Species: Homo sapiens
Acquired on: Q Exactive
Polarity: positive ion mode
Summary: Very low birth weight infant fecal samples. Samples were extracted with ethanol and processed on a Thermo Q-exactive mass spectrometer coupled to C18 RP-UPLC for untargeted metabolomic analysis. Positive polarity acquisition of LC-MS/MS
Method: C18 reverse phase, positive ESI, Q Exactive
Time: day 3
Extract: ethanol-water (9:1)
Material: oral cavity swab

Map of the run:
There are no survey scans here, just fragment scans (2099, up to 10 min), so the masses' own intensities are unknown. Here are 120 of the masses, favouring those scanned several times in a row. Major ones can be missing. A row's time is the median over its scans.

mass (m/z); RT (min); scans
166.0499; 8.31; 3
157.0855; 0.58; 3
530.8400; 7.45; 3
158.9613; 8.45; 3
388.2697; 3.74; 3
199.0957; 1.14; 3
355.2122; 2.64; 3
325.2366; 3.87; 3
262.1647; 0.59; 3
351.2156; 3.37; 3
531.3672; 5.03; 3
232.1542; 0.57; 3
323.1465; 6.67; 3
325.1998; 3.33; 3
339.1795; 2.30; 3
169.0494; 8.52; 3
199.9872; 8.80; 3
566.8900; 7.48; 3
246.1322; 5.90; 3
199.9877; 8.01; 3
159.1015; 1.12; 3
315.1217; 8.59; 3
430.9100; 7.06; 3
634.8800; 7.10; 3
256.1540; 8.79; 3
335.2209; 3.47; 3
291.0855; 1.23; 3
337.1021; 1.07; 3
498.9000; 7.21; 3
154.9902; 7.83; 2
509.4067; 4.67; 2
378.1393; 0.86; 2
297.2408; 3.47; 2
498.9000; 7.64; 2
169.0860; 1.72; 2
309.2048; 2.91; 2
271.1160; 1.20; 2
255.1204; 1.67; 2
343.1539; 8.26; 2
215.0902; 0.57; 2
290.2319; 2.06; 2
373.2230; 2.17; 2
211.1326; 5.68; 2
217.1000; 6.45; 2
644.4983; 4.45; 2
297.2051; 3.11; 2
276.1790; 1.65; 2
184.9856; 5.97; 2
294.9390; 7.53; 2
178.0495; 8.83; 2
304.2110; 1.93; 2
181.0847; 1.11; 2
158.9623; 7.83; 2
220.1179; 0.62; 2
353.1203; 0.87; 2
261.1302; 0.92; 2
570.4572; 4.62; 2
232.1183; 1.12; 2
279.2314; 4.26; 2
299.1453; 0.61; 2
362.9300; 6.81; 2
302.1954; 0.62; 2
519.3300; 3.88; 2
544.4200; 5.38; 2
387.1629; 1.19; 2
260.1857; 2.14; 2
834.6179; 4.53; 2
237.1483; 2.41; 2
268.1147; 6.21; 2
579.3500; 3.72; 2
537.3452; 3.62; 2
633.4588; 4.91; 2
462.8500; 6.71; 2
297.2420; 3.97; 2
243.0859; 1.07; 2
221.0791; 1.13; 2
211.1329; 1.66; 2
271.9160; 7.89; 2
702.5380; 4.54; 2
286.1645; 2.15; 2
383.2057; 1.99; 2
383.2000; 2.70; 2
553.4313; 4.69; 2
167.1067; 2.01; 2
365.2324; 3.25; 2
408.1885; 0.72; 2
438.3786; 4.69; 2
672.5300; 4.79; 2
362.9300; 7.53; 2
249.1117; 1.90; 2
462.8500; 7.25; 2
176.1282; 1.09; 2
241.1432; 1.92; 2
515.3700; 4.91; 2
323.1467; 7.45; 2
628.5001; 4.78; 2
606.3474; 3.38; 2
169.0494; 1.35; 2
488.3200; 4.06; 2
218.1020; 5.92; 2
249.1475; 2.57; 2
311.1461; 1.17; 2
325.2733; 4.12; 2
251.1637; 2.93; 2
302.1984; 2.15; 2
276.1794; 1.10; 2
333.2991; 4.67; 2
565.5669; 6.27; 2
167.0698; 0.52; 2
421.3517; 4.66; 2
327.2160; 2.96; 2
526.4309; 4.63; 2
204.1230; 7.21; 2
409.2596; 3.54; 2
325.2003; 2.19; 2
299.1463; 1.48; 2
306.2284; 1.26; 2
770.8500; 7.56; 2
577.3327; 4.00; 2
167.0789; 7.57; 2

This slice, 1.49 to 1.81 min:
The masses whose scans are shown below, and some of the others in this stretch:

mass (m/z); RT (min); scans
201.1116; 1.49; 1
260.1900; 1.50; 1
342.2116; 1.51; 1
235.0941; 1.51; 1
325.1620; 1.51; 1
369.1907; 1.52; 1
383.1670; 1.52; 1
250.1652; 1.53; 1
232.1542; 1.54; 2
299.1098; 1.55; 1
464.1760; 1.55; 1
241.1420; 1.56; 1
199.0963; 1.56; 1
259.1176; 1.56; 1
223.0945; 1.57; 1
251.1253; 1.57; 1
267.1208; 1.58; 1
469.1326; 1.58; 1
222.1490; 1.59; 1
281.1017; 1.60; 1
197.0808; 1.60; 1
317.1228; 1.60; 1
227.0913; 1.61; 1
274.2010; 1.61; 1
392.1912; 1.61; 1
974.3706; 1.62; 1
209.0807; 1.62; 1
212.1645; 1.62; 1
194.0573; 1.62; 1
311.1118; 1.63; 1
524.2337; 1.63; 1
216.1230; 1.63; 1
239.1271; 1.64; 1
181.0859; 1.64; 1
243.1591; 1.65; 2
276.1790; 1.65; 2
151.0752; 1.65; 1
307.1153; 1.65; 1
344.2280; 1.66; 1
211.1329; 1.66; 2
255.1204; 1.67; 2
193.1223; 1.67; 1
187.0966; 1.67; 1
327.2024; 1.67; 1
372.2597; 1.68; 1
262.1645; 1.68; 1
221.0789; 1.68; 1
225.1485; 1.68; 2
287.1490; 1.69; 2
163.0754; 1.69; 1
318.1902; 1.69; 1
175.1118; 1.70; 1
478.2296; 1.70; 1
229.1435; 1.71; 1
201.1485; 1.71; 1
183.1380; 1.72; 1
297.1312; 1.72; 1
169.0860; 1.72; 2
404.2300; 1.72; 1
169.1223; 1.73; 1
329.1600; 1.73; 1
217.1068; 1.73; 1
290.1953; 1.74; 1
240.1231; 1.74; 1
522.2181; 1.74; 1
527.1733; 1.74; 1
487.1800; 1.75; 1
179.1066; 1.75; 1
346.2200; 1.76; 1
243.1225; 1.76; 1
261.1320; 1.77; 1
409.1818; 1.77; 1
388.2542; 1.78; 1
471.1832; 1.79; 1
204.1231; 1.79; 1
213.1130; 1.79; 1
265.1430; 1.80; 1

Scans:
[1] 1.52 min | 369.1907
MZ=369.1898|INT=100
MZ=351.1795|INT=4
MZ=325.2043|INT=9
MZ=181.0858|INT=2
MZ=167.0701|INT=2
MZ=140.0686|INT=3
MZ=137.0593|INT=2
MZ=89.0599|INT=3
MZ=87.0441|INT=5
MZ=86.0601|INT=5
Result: Mass differences fit H2O to 351.1795. Small ions: 89.0599 C4H9O2+, 87.0441 C4H7O2+, 86.0601 C4H8NO+.

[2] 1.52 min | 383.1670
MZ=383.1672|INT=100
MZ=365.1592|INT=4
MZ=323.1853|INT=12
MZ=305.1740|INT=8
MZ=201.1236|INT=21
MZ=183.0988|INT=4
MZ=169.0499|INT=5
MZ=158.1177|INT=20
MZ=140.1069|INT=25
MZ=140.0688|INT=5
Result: Mass differences fit H2O to 365.1592.

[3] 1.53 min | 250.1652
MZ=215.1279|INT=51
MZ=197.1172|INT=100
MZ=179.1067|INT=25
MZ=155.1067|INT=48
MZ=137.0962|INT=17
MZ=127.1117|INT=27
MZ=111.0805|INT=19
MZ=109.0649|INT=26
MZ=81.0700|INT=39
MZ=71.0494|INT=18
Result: Ion C11H24NO5+, likely [M+NH4]+ of C11H20O5; structure open.
Peak formulas, by exact mass: 71.0494: C4H7O+; 81.0700: C6H9+; 109.0649: C7H9O+; 111.0805: C7H11O+; 127.1117: C8H15O+; 155.1067: C9H15O2+; 179.1067: C11H15O2+; 197.1172: C11H17O3+; 215.1279: C11H19O4+

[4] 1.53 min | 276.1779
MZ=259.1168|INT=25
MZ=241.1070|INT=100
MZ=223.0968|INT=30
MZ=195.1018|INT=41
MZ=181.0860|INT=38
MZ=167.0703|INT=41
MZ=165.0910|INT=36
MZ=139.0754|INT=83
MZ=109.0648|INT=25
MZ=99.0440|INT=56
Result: Tentative composition C13H26NO5+. This scan alone may not settle the call.
Peak formulas, by exact mass: 99.0440: C5H7O2+; 109.0648: C7H9O+; 139.0754: C8H11O2+; 165.0910: C10H13O2+; 181.0860: C10H13O3+; 195.1018: C11H15O3+

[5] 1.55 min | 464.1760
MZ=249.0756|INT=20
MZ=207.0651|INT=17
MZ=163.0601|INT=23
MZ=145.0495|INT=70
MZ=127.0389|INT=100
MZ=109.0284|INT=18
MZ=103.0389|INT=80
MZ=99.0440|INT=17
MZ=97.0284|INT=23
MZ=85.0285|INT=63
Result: Tentatively COc1cc(OC2OC(COC(=O)CC(C)(O)CC(=O)O)C(O)C(O)C2O)ccc1O or a related isomer (C19H26O12, [M+NH4]+).
Peak formulas, by exact mass: 85.0285: C4H5O2+; 97.0284: C5H5O2+; 99.0440: C5H7O2+; 103.0389: C4H7O3+; 109.0284: C6H5O2+; 127.0389: C6H7O3+; 145.0495: C6H9O4+; 163.0601: C6H11O5+; 207.0651: C11H11O4+; 249.0756: C13H13O5+
Candidates for C19H26O12 [M+NH4]+, with the chance of each: COc1cc(OC2OC(COC(=O)CC(C)(O)CC(=O)O)C(O)C(O)C2O)ccc1O: 0.28; something else: 0.72

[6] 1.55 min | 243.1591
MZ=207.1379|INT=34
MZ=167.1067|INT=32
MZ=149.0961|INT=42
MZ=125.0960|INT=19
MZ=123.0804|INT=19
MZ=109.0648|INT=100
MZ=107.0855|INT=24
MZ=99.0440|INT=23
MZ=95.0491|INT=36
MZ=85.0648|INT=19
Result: Ion C13H23O4+, likely [M+H]+ of C13H22O4; structure open.
Peak formulas, by exact mass: 85.0648: C5H9O+; 95.0491: C6H7O+; 99.0440: C5H7O2+; 107.0855: C8H11+; 109.0648: C7H9O+; 167.1067: C10H15O2+; 207.1379: C13H19O2+

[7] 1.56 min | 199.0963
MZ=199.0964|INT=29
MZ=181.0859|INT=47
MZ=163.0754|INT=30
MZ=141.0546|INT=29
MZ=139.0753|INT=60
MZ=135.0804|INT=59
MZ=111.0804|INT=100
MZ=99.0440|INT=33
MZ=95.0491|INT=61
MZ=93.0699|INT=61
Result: Composition C10H15O4+; not identified further.
Peak formulas, by exact mass: 93.0699: C7H9+; 95.0491: C6H7O+; 99.0440: C5H7O2+; 111.0804: C7H11O+; 139.0753: C8H11O2+; 141.0546: C7H9O3+; 163.0754: C10H11O2+; 181.0859: C10H13O3+; 199.0964: precursor

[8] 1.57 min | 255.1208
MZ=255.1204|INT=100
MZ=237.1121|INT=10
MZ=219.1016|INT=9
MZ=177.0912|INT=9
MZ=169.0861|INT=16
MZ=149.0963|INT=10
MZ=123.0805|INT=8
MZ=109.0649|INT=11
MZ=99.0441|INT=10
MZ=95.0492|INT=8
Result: Ion C11H20NaO5+, likely [M+Na]+ of C11H20O5; structure open. This scan alone may not settle the call.
Peak formulas, by exact mass: 95.0492: C6H7O+; 99.0441: C5H7O2+; 109.0649: C7H9O+; 169.0861: C9H13O3+; 177.0912: C11H13O2+; 255.1204: precursor

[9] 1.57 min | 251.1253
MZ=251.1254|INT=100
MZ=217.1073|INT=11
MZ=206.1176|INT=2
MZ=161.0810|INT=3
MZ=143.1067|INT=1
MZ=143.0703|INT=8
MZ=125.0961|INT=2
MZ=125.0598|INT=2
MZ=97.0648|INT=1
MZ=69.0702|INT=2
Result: Tentative composition C12H20NaO4+.
Peak formulas, by exact mass: 69.0702: C5H9+; 97.0648: C6H9O+; 125.0598: C7H9O2+; 143.0703: C7H11O3+; 143.1067: C8H15O2+; 161.0810: C7H13O4+; 251.1254: precursor

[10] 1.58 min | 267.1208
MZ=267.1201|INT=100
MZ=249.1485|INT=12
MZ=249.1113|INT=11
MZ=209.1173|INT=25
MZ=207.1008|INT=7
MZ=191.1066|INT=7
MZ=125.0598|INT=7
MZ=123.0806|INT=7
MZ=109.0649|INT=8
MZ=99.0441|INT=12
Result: Tentative composition C12H20NaO5+. This scan alone may not settle the call.
Peak formulas, by exact mass: 99.0441: C5H7O2+; 109.0649: C7H9O+; 125.0598: C7H9O2+; 191.1066: C12H15O2+; 209.1173: C12H17O3+; 249.1113: C12H18NaO4+; 267.1201: precursor

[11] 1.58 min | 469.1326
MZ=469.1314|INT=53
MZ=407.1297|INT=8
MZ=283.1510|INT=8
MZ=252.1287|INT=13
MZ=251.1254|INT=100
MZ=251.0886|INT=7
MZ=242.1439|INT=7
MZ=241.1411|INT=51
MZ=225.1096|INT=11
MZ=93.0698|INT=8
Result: Comes out with scan 5, and the two masses fit one molecule, C19H26O12, as [M+NH4]+ there and [M+Na]+ here. Tentatively COc1cc(OC2OC(COC(=O)CC(C)(O)CC(=O)O)C(O)C(O)C2O)ccc1O or a related isomer (C19H26O12, [M+Na]+).
Peak formulas, by exact mass: 93.0698: C7H9+; 225.1096: C10H18NaO4+; 241.1411: C11H22NaO4+; 251.0886: C11H16NaO5+; 251.1254: C12H20NaO4+; 407.1297: C18H24NaO9+; 469.1314: precursor
Candidates for C19H26O12 [M+Na]+, with the chance of each: COc1cc(OC2OC(COC(=O)CC(C)(O)CC(=O)O)C(O)C(O)C2O)ccc1O: 0.41; something else: 0.59

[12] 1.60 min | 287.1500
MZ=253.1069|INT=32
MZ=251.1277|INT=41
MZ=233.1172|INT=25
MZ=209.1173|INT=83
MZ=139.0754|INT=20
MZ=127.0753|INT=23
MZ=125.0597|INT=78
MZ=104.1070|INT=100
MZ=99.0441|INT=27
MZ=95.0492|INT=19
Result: Ion C14H23O6+, likely [M+H]+ of C14H22O6; structure open.
Peak formulas, by exact mass: 95.0492: C6H7O+; 99.0441: C5H7O2+; 125.0597: C7H9O2+; 127.0753: C7H11O2+; 139.0754: C8H11O2+; 209.1173: C12H17O3+; 233.1172: C14H17O3+; 251.1277: C14H19O4+; 253.1069: C13H17O5+

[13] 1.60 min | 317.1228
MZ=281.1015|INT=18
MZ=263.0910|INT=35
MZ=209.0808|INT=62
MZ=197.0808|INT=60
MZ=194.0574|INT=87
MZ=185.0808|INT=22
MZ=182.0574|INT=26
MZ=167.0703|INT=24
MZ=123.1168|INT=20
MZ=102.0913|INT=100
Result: Ion C14H21O8+, likely [M+H]+ of C14H20O8; structure open.
Peak formulas, by exact mass: 123.1168: C9H15+; 167.0703: C9H11O3+; 185.0808: C9H13O4+; 197.0808: C10H13O4+; 209.0808: C11H13O4+; 263.0910: C14H15O5+; 281.1015: C14H17O6+

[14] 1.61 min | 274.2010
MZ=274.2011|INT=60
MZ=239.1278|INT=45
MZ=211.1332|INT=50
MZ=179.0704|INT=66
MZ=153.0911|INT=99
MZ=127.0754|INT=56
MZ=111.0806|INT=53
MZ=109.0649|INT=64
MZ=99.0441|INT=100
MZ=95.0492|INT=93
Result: Tentative composition C14H28NO4+. This scan alone may not settle the call.
Peak formulas, by exact mass: 95.0492: C6H7O+; 99.0441: C5H7O2+; 109.0649: C7H9O+; 111.0806: C7H11O+; 127.0754: C7H11O2+; 211.1332: C12H19O3+; 274.2011: precursor

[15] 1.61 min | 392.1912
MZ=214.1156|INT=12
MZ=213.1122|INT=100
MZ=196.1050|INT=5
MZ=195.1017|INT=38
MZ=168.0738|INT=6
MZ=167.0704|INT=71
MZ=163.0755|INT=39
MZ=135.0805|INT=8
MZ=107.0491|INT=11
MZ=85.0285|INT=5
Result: Tentatively Dihydrosyringin, COc1cc(CCCO)cc(OC)c1OC1OC(CO)C(O)C(O)C1O or a related isomer (C17H26O9, [M+NH4]+). Class: Organooxygen compounds.
Peak formulas, by exact mass: 85.0285: C4H5O2+; 107.0491: C7H7O+; 163.0755: C10H11O2+; 167.0704: C9H11O3+; 195.1017: C11H15O3+; 213.1122: C11H17O4+

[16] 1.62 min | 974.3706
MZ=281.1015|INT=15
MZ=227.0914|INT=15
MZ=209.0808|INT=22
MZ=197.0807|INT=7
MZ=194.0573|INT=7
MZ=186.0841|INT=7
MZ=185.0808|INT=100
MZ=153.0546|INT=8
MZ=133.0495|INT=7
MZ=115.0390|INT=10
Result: Tentative composition C40H64NO26+.
Peak formulas, by exact mass: 115.0390: C5H7O3+; 133.0495: C5H9O4+; 153.0546: C8H9O3+; 185.0808: C9H13O4+; 197.0807: C10H13O4+; 209.0808: C11H13O4+; 227.0914: C11H15O5+; 281.1015: C14H17O6+

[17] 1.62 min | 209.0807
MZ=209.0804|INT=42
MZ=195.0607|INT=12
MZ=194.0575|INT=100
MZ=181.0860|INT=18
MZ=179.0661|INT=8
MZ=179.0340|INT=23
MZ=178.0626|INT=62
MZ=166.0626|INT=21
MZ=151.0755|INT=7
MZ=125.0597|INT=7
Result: Tentative composition C11H13O4+.
Peak formulas, by exact mass: 125.0597: C7H9O2+; 151.0755: C9H11O2+; 179.0340: C9H7O4+; 181.0860: C10H13O3+; 209.0804: precursor

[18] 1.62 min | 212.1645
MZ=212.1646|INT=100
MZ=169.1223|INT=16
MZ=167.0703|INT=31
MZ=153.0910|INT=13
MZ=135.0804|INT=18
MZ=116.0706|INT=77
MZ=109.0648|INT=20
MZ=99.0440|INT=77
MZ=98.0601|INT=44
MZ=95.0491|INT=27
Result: Ion C12H22NO2+, likely [M+H]+ of C12H21NO2; structure open.
Peak formulas, by exact mass: 95.0491: C6H7O+; 98.0601: C5H8NO+; 99.0440: C5H7O2+; 109.0648: C7H9O+; 116.0706: C5H10NO2+; 169.1223: C10H17O2+; 212.1646: precursor

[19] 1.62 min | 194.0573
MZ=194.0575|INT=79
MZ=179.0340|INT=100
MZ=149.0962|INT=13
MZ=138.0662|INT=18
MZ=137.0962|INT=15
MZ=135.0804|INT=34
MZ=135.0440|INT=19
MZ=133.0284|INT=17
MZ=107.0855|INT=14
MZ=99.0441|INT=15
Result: Not annotated.

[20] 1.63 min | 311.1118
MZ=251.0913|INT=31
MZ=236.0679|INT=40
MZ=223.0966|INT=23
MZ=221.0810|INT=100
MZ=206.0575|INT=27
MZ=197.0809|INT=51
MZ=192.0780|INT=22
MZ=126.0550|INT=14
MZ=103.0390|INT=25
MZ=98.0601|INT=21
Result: Tentative composition C15H19O7+.
Peak formulas, by exact mass: 103.0390: C4H7O3+; 197.0809: C10H13O4+; 221.0810: C12H13O4+; 223.0966: C12H15O4+; 251.0913: C13H15O5+

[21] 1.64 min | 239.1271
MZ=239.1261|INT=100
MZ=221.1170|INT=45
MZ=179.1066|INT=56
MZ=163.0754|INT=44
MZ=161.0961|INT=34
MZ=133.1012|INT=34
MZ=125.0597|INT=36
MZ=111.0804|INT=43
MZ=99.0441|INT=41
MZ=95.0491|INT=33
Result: Composition C13H19O4+; not identified further. This scan alone may not settle the call.
Peak formulas, by exact mass: 95.0491: C6H7O+; 99.0441: C5H7O2+; 111.0804: C7H11O+; 125.0597: C7H9O2+; 161.0961: C11H13O+; 163.0754: C10H11O2+; 179.1066: C11H15O2+; 221.1170: C13H17O3+; 239.1261: precursor

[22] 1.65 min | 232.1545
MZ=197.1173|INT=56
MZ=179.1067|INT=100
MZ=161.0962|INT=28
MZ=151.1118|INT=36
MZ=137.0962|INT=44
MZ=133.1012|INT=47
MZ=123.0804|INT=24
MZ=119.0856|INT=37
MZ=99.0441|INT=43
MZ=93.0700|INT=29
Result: Ion C11H22NO4+, likely [M+NH4]+ of C11H18O4; structure open.
Peak formulas, by exact mass: 93.0700: C7H9+; 99.0441: C5H7O2+; 119.0856: C9H11+; 151.1118: C10H15O+; 161.0962: C11H13O+; 179.1067: C11H15O2+; 197.1173: C11H17O3+

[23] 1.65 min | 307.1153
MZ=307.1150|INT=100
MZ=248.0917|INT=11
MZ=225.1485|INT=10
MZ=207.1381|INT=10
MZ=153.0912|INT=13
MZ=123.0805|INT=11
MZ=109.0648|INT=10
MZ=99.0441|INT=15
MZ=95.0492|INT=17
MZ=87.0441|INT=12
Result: Ion C14H20NaO6+, likely [M+Na]+ of C14H20O6; structure open.
Peak formulas, by exact mass: 87.0441: C4H7O2+; 95.0492: C6H7O+; 99.0441: C5H7O2+; 109.0648: C7H9O+; 307.1150: precursor

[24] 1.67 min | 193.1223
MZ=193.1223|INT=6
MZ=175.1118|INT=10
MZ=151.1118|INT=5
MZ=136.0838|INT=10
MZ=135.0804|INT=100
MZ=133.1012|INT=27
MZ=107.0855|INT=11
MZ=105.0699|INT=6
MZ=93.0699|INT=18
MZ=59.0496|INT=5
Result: Composition C12H17O2+; not identified further.
Peak formulas, by exact mass: 59.0496: C3H7O+; 93.0699: C7H9+; 105.0699: C8H9+; 107.0855: C8H11+; 151.1118: C10H15O+; 175.1118: C12H15O+; 193.1223: precursor

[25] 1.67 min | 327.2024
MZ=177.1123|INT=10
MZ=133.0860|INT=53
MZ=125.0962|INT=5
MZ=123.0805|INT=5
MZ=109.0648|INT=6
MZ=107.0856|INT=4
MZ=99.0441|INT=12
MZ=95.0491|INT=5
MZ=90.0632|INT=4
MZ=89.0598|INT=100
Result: [M+H]+ of C14H30O8, probably heptaethylene glycol, OCCOCCOCCOCCOCCOCCOCCO. This scan alone may not settle the call.
Peak formulas, by exact mass: 89.0598: C4H9O2+ from *CCOCCO; 95.0491: C6H7O+; 99.0441: C5H7O2+; 107.0856: C8H11+; 109.0648: C7H9O+; 177.1123: C8H17O4+ from *CCOCCOCCOCCO
Candidates for C14H30O8 [M+H]+, with the chance of each: heptaethylene glycol, OCCOCCOCCOCCOCCOCCOCCO: 0.86; something else: 0.14

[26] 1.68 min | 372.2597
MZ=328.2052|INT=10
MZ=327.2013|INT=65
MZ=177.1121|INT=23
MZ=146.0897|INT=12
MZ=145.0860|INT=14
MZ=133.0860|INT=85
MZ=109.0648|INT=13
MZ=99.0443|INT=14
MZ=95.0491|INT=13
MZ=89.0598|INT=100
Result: Ion C16H38NO8+, likely [M+NH4]+ of C16H34O8; structure open. This scan alone may not settle the call.
Peak formulas, by exact mass: 89.0598: C4H9O2+; 95.0491: C6H7O+; 99.0443: C5H7O2+; 109.0648: C7H9O+; 145.0860: C7H13O3+; 177.1121: C8H17O4+; 327.2013: C14H31O8+

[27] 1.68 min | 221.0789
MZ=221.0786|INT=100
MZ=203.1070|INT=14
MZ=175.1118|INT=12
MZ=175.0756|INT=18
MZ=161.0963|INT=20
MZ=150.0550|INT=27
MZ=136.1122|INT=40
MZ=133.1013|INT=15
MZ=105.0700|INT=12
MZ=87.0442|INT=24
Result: Ion C10H14NaO4+, likely [M+Na]+ of C10H14O4; structure open. This scan alone may not settle the call.
Peak formulas, by exact mass: 87.0442: C4H7O2+; 105.0700: C8H9+; 221.0786: precursor

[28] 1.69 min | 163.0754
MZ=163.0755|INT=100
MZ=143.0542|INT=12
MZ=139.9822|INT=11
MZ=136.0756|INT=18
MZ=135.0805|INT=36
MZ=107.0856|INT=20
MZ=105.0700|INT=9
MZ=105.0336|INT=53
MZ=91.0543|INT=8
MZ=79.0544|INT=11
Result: Comes out with scan 27, and together they fit one molecule, C10H14O4, as [M+Na]+ there and [M+H-2H2O]+ here. That would make the ion C10H11O2+.
Peak formulas, by exact mass: 79.0544: C6H7+; 91.0543: C7H7+; 105.0336: C7H5O+; 105.0700: C8H9+; 107.0856: C8H11+; 163.0755: precursor
Candidates for C10H10O2 [M+H]+, with the chance of each: 3,6-Dimethyl-2(3H)-benzofuranone, Cc1ccc2c(c1)OC(=O)C2C: 0.10; 3a-methylcyclohepta[b]furan-3-one, CC12C=CC=CC=C1OCC2=O: 0.04; 3,4-dimethyl-4H-1-benzofuran-2-one, CC1=C2C(=CC=CC2C)OC1=O: 0.03; something else: 0.83

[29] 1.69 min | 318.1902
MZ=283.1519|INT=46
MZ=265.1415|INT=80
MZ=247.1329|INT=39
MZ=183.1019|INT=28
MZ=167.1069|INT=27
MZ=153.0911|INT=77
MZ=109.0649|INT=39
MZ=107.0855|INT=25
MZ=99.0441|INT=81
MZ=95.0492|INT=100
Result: Ion C15H28NO6+, likely [M+NH4]+ of C15H24O6; structure open.
Peak formulas, by exact mass: 95.0492: C6H7O+; 99.0441: C5H7O2+; 107.0855: C8H11+; 109.0649: C7H9O+; 167.1069: C10H15O2+; 183.1019: C10H15O3+; 247.1329: C15H19O3+; 265.1415: C15H21O4+; 283.1519: C15H23O5+

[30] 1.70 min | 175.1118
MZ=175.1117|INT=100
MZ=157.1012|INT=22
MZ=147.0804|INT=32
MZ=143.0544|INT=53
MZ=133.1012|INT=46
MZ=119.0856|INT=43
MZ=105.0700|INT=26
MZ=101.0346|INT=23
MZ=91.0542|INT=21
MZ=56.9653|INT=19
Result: Composition C12H15O+; not identified further.
Peak formulas, by exact mass: 91.0542: C7H7+; 105.0700: C8H9+; 119.0856: C9H11+; 147.0804: C10H11O+; 157.1012: C12H13+; 175.1117: precursor

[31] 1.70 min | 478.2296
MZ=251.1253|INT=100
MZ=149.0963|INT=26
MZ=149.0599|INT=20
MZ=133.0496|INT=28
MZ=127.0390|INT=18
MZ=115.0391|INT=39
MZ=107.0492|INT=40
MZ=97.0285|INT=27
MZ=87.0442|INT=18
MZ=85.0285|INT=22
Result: Composition C21H36NO11+; not identified further. Class: Fatty Acyls.
Peak formulas, by exact mass: 85.0285: C4H5O2+; 87.0442: C4H7O2+; 97.0285: C5H5O2+; 107.0492: C7H7O+; 115.0391: C5H7O3+; 127.0390: C6H7O3+; 133.0496: C5H9O4+; 149.0599: C9H9O2+

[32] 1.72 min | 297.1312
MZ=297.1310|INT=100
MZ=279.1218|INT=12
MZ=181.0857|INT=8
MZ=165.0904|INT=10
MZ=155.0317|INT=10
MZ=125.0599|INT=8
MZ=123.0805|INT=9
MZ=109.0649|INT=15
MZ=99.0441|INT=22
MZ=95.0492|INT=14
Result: Ion C13H22NaO6+, likely [M+Na]+ of C13H22O6; structure open. This scan alone may not settle the call.
Peak formulas, by exact mass: 95.0492: C6H7O+; 99.0441: C5H7O2+; 109.0649: C7H9O+; 125.0599: C7H9O2+; 155.0317: C5H8NaO4+; 165.0904: C10H13O2+; 181.0857: C10H13O3+; 279.1218: C13H20NaO5+; 297.1310: precursor

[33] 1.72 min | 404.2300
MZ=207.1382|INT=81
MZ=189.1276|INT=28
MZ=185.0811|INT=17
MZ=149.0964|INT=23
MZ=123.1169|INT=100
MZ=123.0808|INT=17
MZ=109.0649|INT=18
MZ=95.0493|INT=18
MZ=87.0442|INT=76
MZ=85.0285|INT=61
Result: Tentatively CC(=O)C=C(O)C1=C(C)CC(OC2OC(CO)C(O)C(O)C2O)CC1(C)C or a related isomer (C19H30O8, [M+NH4]+). Class: Prenol lipids.
Peak formulas, by exact mass: 85.0285: C4H5O2+; 87.0442: C4H7O2+; 95.0493: C6H7O+; 109.0649: C7H9O+; 123.1169: C9H15+; 185.0811: C9H13O4+; 189.1276: C13H17O+; 207.1382: C13H19O2+
Candidates for C19H30O8 [M+NH4]+, with the chance of each: CC(=O)C=C(O)C1=C(C)CC(OC2OC(CO)C(O)C(O)C2O)CC1(C)C: 0.30; CC(=O)C=CC12OC1(C)CC(OC1OC(CO)C(O)C(O)C1O)CC2(C)C: 0.05; Citroside A, CC(=O)C=C=C1C(C)(C)CC(O)CC1(C)OC1OC(CO)C(O)C(O)C1O: 0.04; something else: 0.61

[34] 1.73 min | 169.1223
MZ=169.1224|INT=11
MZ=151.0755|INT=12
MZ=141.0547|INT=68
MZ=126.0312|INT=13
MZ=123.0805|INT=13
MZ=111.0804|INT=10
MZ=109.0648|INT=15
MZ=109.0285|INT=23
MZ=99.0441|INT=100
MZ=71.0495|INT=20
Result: Ion C10H17O2+, likely [M+H]+ of C10H16O2; structure open.
Peak formulas, by exact mass: 71.0495: C4H7O+; 99.0441: C5H7O2+; 109.0648: C7H9O+; 111.0804: C7H11O+; 169.1224: precursor

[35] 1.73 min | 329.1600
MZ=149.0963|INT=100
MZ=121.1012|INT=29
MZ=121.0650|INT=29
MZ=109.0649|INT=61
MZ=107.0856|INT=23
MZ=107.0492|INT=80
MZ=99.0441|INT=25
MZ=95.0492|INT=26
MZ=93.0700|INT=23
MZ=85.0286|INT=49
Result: Ion C16H25O7+, likely [M+H]+ of C16H24O7; structure open.
Peak formulas, by exact mass: 85.0286: C4H5O2+; 93.0700: C7H9+; 95.0492: C6H7O+; 99.0441: C5H7O2+; 107.0492: C7H7O+; 107.0856: C8H11+; 109.0649: C7H9O+; 121.0650: C8H9O+

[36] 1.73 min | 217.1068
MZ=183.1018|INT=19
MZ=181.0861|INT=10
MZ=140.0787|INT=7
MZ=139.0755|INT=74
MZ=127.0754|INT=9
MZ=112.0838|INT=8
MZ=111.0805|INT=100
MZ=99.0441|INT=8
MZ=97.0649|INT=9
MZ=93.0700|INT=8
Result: Ion C10H17O5+, likely [M+H]+ of C10H16O5; structure open. This scan alone may not settle the call.
Peak formulas, by exact mass: 93.0700: C7H9+; 97.0649: C6H9O+; 99.0441: C5H7O2+; 111.0805: C7H11O+; 127.0754: C7H11O2+; 139.0755: C8H11O2+; 181.0861: C10H13O3+

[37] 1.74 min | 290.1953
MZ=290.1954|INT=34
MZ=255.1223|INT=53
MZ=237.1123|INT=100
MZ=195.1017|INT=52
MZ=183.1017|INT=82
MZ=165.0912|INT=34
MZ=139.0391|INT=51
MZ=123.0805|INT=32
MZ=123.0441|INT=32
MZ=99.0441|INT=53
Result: Tentative composition C14H28NO5+. This scan alone may not settle the call.
Peak formulas, by exact mass: 99.0441: C5H7O2+; 123.0441: C7H7O2+; 139.0391: C7H7O3+; 195.1017: C11H15O3+; 290.1954: precursor

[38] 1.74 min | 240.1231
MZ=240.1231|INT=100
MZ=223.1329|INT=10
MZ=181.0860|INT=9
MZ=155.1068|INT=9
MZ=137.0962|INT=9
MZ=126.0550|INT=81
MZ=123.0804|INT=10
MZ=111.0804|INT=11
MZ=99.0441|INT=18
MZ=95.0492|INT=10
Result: Ion C12H18NO4+, likely [M+H]+ of C12H17NO4; structure open.
Peak formulas, by exact mass: 95.0492: C6H7O+; 99.0441: C5H7O2+; 111.0804: C7H11O+; 126.0550: C6H8NO2+; 155.1068: C9H15O2+; 181.0860: C10H13O3+; 240.1231: precursor

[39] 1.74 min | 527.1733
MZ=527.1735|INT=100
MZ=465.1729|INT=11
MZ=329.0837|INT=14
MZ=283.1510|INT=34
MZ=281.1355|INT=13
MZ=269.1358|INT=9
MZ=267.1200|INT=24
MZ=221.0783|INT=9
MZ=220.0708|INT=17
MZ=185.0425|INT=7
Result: Tentative composition C22H32NaO13+.
Peak formulas, by exact mass: 185.0425: C6H10NaO5+; 221.0783: C10H14NaO4+; 267.1200: C12H20NaO5+; 269.1358: C12H22NaO5+; 281.1355: C13H22NaO5+; 283.1510: C13H24NaO5+; 329.0837: C12H18NaO9+; 465.1729: C21H30NaO10+; 527.1735: precursor

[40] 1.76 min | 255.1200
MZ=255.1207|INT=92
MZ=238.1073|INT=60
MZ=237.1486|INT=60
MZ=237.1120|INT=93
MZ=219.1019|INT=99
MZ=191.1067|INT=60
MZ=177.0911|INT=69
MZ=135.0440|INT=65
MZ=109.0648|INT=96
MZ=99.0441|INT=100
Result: Ion C13H19O5+, likely [M+H]+ of C13H18O5; structure open.
Peak formulas, by exact mass: 99.0441: C5H7O2+; 109.0648: C7H9O+; 135.0440: C8H7O2+; 177.0911: C11H13O2+; 191.1067: C12H15O2+; 219.1019: C13H15O3+; 237.1120: C13H17O4+; 255.1207: precursor

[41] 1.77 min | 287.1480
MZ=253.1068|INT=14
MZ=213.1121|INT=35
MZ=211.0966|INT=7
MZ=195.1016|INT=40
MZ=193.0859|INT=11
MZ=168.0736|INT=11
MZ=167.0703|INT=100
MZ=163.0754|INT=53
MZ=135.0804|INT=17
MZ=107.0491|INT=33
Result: Ion C14H23O6+, likely [M+H]+ of C14H22O6; structure open.
Peak formulas, by exact mass: 107.0491: C7H7O+; 167.0703: C9H11O3+; 193.0859: C11H13O3+; 195.1016: C11H15O3+; 211.0966: C11H15O4+; 213.1121: C11H17O4+; 253.1068: C13H17O5+
Candidates for C14H22O6 [M+H]+, with the chance of each: COc1cc(CCCO)cc(OC)c1OC(CO)CO: 0.14; something else: 0.86

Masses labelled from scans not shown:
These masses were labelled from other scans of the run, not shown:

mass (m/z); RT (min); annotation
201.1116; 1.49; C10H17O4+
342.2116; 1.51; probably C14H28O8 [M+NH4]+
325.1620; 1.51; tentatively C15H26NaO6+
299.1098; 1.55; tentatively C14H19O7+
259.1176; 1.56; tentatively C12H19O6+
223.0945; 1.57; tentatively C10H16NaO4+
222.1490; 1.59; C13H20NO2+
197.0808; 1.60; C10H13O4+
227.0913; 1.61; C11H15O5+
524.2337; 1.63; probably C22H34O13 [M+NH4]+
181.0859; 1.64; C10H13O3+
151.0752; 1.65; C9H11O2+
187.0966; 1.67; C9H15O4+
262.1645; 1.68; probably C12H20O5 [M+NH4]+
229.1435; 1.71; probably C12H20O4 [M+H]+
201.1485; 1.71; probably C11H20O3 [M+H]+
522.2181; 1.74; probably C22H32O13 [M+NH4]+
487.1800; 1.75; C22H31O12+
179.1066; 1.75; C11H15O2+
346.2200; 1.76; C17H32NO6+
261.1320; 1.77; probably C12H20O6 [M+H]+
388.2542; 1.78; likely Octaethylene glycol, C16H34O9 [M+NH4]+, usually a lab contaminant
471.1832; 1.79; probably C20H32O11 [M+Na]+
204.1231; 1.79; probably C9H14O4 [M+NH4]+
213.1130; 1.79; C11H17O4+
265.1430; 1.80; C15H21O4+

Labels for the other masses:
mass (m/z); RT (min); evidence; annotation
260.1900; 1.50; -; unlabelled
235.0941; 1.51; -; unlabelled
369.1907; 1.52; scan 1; unlabelled
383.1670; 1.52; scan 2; unlabelled
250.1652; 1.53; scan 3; probably C11H20O5 [M+NH4]+
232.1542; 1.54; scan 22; probably C11H18O4 [M+NH4]+
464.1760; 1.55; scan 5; tentatively COc1cc(OC2OC(COC(=O)CC(C)(O)CC(=O)O)C(O)C(O)C2O)ccc1O or an isomer, C19H26O12 [M+NH4]+
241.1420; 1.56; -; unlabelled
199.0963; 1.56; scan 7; C10H15O4+
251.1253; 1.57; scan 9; tentatively C12H20NaO4+
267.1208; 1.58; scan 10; tentatively C12H20NaO5+
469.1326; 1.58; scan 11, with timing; probably [M+Na]+ of the molecule that gives 464.1760 (C19H26O12)
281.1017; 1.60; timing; probably [M+H-2H2O]+ of the molecule that gives 317.1228 (C14H20O8)
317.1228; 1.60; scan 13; probably C14H20O8 [M+H]+
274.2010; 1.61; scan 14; tentatively C14H28NO4+
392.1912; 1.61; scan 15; tentatively Dihydrosyringin or an isomer, C17H26O9 [M+NH4]+
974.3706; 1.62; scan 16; tentatively C40H64NO26+
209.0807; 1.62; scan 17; tentatively C11H13O4+
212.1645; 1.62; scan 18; probably C12H21NO2 [M+H]+
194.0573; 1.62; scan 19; unlabelled
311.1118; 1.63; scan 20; tentatively C15H19O7+
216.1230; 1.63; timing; probably [M+NH4]+ of the molecule that gives 221.0789 (C10H14O4)
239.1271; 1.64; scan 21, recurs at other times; probably C13H19O4+ (perhaps background, or a peak's tail)
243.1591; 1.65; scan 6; probably C13H22O4 [M+H]+
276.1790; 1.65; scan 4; tentatively C13H26NO5+
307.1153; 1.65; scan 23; probably C14H20O6 [M+Na]+
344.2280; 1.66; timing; probably [M+NH4]+ of the molecule that gives 327.2024 (likely heptaethylene glycol), usually a lab contaminant
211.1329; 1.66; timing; probably [M+H-H2O]+ of the molecule that gives 229.1435 (C12H20O4)
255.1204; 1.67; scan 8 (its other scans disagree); probably C11H20O5 [M+Na]+
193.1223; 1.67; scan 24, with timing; probably [M+H-2H2O]+ of the molecule that gives 229.1435 (C12H20O4)
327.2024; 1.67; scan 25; likely heptaethylene glycol, C14H30O8 [M+H]+, usually a lab contaminant
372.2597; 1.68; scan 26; probably C16H34O8 [M+NH4]+
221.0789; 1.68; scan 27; probably C10H14O4 [M+Na]+
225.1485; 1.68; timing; probably [M+H-H2O]+ of the molecule that gives 243.1591 (C13H22O4)
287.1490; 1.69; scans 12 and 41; probably C14H22O6 [M+H]+
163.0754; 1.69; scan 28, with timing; probably [M+H-2H2O]+ of the molecule that gives 221.0789 (C10H14O4)
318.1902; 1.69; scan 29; probably C15H24O6 [M+NH4]+
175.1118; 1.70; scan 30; C12H15O+
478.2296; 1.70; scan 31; C21H36NO11+
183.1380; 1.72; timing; probably [M+H-H2O]+ of the molecule that gives 201.1485 (C11H20O3)
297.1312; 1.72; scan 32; probably C13H22O6 [M+Na]+
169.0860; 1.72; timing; probably [M+H-H2O]+ of the molecule that gives 204.1231 (C9H14O4)
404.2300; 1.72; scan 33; tentatively CC(=O)C=C(O)C1=C(C)CC(OC2OC(CO)C(O)C(O)C2O)CC1(C)C or an isomer, C19H30O8 [M+NH4]+
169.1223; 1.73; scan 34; probably C10H16O2 [M+H]+
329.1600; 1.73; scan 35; probably C16H24O7 [M+H]+
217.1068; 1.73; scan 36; probably C10H16O5 [M+H]+
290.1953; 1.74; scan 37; tentatively C14H28NO5+
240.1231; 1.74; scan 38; probably C12H17NO4 [M+H]+
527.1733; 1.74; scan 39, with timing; probably [M+Na]+ of the molecule that gives 522.2181 (C22H32O13)
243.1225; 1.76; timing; probably [M+H-H2O]+ of the molecule that gives 261.1320 (C12H20O6)
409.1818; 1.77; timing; probably [M+K]+ of the molecule that gives 388.2542 (likely Octaethylene glycol), usually a lab contaminant

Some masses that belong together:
- At 1.55 min, 2 masses probably come from one molecule, tentatively COc1cc(OC2OC(COC(=O)CC(C)(O)CC(=O)O)C(O)C(O)C2O)ccc1O or an isomer (C19H26O12): 464.1760 [M+NH4]+ and 469.1326 [M+Na]+.
- At 1.60 min, 2 masses probably come from one molecule, C14H20O8: 317.1228 [M+H]+ and 281.1017 [M+H-2H2O]+.
- At 1.65 min, 2 masses probably come from one molecule, C13H22O4: 243.1591 [M+H]+ and 225.1485 [M+H-H2O]+.
- At 1.67 min, 2 masses probably come from one molecule, likely heptaethylene glycol (C14H30O8), usually a lab contaminant: 327.2024 [M+H]+ and 344.2280 [M+NH4]+.
- At 1.68 min, 3 masses probably come from one molecule, C10H14O4: 221.0789 [M+Na]+, 216.1230 [M+NH4]+ and 163.0754 [M+H-2H2O]+.
- At 1.71 min, 3 masses probably come from one molecule, C12H20O4: 229.1435 [M+H]+, 211.1329 [M+H-H2O]+ and 193.1223 [M+H-2H2O]+.
- At 1.71 min, 2 masses probably come from one molecule, C11H20O3: 201.1485 [M+H]+ and 183.1380 [M+H-H2O]+.
- At 1.74 min, 2 masses probably come from one molecule, C22H32O13: 522.2181 [M+NH4]+ and 527.1733 [M+Na]+.
- At 1.77 min, 2 masses probably come from one molecule, C12H20O6: 261.1320 [M+H]+ and 243.1225 [M+H-H2O]+.
- At 1.78 min, 2 masses probably come from one molecule, likely Octaethylene glycol (C16H34O9), usually a lab contaminant: 388.2542 [M+NH4]+ and 409.1818 [M+K]+.
- At 1.79 min, 2 masses probably come from one molecule, C9H14O4: 204.1231 [M+NH4]+ and 169.0860 [M+H-H2O]+.